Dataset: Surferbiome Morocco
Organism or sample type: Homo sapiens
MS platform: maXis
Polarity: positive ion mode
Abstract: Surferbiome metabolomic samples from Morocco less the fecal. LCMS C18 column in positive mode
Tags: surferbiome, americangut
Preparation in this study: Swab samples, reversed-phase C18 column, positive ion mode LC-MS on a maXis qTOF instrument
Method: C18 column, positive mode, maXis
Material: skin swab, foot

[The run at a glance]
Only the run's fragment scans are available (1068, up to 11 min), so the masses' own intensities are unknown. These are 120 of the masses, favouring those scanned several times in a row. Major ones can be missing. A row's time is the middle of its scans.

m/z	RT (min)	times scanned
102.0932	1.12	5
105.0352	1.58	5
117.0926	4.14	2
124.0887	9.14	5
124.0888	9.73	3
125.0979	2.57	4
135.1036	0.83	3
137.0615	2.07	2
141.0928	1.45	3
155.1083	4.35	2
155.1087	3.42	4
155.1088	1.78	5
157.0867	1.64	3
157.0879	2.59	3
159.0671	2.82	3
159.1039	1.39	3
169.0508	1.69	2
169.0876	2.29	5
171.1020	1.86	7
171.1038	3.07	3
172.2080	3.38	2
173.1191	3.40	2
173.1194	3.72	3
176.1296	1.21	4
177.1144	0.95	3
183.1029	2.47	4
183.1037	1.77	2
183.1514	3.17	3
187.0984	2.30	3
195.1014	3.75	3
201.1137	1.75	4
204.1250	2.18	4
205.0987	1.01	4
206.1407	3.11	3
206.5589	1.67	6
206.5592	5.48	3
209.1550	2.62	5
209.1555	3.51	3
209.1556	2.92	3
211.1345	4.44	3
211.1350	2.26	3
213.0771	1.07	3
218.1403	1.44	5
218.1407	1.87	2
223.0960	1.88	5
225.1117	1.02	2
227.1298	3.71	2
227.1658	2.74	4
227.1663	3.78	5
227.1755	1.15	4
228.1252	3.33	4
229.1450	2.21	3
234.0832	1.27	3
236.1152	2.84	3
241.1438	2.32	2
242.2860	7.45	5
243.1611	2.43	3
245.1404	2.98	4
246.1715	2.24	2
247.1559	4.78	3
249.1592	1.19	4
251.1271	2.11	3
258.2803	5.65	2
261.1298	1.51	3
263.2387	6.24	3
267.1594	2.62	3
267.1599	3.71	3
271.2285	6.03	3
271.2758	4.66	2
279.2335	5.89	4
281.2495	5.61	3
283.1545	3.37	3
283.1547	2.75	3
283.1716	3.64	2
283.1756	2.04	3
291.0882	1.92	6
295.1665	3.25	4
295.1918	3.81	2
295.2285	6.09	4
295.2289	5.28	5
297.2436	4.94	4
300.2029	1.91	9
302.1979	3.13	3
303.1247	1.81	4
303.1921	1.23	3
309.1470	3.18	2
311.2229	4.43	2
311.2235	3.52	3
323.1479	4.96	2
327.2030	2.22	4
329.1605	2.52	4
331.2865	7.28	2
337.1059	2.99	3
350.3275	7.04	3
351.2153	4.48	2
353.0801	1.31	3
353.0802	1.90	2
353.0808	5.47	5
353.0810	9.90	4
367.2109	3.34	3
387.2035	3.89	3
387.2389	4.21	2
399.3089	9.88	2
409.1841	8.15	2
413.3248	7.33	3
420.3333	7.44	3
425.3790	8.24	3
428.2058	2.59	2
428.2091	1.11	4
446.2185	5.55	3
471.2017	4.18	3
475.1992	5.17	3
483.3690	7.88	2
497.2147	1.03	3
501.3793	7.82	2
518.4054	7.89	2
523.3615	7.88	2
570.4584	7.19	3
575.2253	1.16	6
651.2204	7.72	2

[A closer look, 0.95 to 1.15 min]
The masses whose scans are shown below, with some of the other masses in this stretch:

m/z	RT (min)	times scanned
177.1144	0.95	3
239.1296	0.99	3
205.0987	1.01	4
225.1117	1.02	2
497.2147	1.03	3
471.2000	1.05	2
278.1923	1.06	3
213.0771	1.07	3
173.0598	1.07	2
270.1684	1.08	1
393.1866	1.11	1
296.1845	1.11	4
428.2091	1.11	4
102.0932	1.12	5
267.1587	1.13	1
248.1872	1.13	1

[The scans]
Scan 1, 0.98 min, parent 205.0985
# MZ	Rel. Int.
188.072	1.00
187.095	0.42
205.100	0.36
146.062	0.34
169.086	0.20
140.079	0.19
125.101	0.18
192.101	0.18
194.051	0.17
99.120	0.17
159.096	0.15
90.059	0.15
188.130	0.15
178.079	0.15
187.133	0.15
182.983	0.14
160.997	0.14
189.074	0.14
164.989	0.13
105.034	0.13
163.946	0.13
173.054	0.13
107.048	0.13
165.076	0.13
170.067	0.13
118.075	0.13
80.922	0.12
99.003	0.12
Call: Composition C11H13N2O2+; not identified further. Some main peaks are unassigned, so the spectrum may be mixed.

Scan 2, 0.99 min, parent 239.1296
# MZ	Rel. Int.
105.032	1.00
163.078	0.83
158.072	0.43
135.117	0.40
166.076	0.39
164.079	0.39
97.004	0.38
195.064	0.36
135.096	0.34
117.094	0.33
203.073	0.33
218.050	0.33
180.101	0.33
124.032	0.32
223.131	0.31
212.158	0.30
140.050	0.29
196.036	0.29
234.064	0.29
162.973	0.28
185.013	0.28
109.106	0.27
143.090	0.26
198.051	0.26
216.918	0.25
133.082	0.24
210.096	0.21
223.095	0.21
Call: Ion formula probably C13H19O4+. This scan alone may not settle the call. Some main peaks are unassigned, so the spectrum may be mixed.

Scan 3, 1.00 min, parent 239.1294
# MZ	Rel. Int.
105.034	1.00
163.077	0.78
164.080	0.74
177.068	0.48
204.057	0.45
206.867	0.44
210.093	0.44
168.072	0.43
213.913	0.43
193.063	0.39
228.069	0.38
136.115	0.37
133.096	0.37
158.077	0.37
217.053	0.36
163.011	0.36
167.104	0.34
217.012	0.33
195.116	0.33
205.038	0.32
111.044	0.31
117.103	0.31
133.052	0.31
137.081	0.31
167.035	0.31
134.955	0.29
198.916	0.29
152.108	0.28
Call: Ion formula probably C13H19O4+. Some main peaks are unassigned, so the spectrum may be mixed.

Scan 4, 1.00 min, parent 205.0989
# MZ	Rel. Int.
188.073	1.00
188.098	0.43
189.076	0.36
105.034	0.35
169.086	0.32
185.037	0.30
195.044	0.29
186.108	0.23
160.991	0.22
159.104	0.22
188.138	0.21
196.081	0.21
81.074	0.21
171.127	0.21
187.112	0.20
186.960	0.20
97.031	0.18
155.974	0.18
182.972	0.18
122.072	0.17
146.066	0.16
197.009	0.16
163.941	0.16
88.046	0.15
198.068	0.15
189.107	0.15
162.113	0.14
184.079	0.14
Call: Ion formula probably C11H13N2O2+. Some main peaks are unassigned, so the spectrum may be mixed.

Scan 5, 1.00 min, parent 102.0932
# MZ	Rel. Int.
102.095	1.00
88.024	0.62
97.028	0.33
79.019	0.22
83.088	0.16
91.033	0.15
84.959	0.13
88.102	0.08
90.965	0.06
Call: No annotation.

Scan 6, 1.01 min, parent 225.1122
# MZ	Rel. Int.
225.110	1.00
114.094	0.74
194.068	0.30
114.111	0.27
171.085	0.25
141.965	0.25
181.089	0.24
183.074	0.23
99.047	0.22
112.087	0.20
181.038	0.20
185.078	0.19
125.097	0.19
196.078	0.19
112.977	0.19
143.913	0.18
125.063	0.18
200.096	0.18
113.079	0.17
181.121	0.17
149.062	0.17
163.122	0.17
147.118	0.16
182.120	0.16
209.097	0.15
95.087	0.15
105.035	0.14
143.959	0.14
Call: Mass differences fit CO2 to 181.121. Low-mass fragments fit 114.094 C6H12NO+, 99.047 C5H7O2+, 95.087 C7H11+.

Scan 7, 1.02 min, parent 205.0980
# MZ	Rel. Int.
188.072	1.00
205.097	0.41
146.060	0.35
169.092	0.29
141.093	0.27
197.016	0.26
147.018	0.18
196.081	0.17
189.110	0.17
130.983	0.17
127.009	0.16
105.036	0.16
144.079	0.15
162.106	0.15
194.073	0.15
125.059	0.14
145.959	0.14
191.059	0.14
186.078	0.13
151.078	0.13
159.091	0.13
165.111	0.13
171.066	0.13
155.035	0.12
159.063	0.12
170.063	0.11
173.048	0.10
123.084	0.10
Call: Composition C11H13N2O2+; not identified further.

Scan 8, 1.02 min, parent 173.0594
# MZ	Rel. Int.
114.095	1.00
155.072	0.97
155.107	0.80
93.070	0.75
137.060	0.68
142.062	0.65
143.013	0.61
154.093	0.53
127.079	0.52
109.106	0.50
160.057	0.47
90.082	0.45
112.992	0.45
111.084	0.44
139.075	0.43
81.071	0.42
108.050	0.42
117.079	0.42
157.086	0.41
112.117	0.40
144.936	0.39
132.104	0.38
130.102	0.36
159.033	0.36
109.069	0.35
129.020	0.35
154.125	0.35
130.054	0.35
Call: Mass differences fit HNCO to 130.054.

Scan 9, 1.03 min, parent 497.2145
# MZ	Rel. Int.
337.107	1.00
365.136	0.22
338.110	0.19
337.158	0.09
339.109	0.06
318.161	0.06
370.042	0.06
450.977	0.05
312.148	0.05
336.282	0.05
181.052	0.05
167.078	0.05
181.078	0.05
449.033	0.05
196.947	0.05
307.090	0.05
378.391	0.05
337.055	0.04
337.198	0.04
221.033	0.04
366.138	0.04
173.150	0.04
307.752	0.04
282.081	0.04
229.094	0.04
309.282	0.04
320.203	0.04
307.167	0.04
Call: Tentative formulas, best first: C27H33N2O5S+ 0.10.

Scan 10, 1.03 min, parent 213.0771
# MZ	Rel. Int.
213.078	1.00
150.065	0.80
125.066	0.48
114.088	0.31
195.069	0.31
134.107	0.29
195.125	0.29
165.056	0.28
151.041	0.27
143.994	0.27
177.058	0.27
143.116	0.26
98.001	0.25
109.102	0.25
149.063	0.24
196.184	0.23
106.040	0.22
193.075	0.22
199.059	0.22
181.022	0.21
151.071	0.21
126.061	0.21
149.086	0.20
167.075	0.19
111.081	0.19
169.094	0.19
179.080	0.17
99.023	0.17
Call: Ion formula probably C10H13O5+. Some main peaks are unassigned, so the spectrum may be mixed.

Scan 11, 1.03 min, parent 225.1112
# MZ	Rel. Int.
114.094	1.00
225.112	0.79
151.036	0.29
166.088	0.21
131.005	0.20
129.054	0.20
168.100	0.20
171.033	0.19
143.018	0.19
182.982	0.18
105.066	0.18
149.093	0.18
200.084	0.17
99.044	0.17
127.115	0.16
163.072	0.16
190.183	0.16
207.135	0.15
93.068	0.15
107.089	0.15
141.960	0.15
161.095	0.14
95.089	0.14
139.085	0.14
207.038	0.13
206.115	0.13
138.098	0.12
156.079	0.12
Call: Mass differences fit CH2O2 + H2O to 161.095, C5H8O4 to 93.068. Low-mass fragments fit 114.094 C6H12NO+.

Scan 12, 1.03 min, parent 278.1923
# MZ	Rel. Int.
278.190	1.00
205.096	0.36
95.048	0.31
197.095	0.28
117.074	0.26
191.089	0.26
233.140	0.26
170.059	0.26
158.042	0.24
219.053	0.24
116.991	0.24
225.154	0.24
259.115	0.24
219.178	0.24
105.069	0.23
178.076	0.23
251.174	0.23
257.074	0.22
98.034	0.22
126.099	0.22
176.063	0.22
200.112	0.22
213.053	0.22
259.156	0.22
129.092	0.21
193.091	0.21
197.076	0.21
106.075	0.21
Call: Ion formula probably C20H24N+. This scan alone may not settle the call. Some main peaks are unassigned, so the spectrum may be mixed.

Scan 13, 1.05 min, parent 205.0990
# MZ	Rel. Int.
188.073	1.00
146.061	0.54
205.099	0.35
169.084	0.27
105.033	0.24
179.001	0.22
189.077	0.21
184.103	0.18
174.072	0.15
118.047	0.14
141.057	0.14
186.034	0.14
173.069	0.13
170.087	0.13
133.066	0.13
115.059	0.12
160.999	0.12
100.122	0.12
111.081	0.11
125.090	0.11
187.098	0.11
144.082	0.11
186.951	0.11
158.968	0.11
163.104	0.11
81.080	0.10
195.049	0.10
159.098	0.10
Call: Likely formula C11H12N2O2 ([M+H]+, ion C11H13N2O2+).

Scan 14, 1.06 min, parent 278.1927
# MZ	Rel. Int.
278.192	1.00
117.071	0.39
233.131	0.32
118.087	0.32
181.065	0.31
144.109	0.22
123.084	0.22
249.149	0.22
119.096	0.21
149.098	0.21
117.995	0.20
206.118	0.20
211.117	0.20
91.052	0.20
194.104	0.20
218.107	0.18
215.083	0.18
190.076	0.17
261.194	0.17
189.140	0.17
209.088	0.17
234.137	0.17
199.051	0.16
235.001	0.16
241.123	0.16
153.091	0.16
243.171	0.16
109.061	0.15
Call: Ion formula probably C20H24N+. This scan alone may not settle the call. Some main peaks are unassigned, so the spectrum may be mixed.

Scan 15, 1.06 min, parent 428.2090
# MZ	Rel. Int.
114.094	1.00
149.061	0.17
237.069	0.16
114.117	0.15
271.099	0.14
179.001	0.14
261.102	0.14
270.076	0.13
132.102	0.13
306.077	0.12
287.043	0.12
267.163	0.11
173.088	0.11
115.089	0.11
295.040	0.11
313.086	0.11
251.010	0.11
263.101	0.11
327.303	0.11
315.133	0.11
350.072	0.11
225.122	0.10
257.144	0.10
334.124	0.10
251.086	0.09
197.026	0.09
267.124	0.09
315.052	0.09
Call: Low-mass fragments fit 115.089 C5H11N2O+, 114.094 C6H12NO+.

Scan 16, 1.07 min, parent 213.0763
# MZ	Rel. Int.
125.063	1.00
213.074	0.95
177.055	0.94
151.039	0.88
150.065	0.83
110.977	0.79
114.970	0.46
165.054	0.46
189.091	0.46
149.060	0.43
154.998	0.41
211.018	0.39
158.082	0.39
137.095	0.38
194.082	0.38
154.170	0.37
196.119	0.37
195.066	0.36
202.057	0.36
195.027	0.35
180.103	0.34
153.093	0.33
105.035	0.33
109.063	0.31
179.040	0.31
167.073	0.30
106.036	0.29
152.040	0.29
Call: Mass differences fit H2O to 195.066, 2 H2O to 177.055, CH2O2 + H2O to 149.060.

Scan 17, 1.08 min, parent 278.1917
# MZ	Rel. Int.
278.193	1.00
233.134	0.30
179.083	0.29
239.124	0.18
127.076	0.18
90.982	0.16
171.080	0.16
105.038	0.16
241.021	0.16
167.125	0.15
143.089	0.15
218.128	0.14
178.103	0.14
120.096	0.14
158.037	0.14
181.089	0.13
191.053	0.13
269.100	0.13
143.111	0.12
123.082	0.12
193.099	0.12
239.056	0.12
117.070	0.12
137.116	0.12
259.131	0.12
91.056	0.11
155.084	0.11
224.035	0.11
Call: Ion formula probably C20H24N+. This scan alone may not settle the call. Some main peaks are unassigned, so the spectrum may be mixed.

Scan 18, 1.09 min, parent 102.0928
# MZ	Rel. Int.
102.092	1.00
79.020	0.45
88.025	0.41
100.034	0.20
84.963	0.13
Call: Ion formula probably C5H12NO+. This scan alone may not settle the call.

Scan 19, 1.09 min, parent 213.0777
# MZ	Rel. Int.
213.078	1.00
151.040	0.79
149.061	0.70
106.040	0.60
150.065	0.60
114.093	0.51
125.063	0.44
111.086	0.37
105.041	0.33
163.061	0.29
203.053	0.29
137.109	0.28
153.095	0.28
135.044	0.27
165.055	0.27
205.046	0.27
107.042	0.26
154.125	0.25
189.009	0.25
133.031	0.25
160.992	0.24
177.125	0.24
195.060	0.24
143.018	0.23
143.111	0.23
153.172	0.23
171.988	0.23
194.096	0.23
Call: Ion formula probably C10H13O5+. Some main peaks are unassigned, so the spectrum may be mixed.

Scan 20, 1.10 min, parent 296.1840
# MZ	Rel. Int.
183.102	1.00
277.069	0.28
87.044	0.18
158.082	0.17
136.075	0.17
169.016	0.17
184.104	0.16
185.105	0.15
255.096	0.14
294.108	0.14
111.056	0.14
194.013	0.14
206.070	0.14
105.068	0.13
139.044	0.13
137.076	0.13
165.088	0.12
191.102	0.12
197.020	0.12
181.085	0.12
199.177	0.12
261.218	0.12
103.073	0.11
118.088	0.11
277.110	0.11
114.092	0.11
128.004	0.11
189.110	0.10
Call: Low-mass fragments fit 118.088 C5H12NO2+, 87.044 C4H7O2+.

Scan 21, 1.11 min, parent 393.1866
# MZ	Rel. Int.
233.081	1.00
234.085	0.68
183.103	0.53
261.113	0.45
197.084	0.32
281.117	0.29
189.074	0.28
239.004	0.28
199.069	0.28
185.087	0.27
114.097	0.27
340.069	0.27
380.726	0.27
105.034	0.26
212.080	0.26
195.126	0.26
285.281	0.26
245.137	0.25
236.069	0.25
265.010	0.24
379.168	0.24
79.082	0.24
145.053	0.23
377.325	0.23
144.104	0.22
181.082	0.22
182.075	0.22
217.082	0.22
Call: Tentative formulas, best first: C20H29N2O4S+ 0.09.

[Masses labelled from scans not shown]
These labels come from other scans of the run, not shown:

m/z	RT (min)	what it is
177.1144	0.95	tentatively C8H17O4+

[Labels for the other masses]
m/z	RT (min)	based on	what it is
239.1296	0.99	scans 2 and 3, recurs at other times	tentatively C13H19O4+ (the spectrum may be mixed) (perhaps background, or a peak's tail)
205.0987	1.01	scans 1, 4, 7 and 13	probably C11H12N2O2 [M+H]+
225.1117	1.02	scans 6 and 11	not assigned
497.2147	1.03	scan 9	not assigned
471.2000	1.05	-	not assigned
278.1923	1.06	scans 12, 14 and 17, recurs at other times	tentatively C20H24N+ (the spectrum may be mixed) (perhaps background, or a peak's tail)
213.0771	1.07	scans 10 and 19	tentatively C10H13O5+ (the spectrum may be mixed)
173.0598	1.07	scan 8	not assigned
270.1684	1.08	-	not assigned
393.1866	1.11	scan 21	not assigned
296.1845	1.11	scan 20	not assigned
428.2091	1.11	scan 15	not assigned
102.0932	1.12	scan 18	tentatively C5H12NO+
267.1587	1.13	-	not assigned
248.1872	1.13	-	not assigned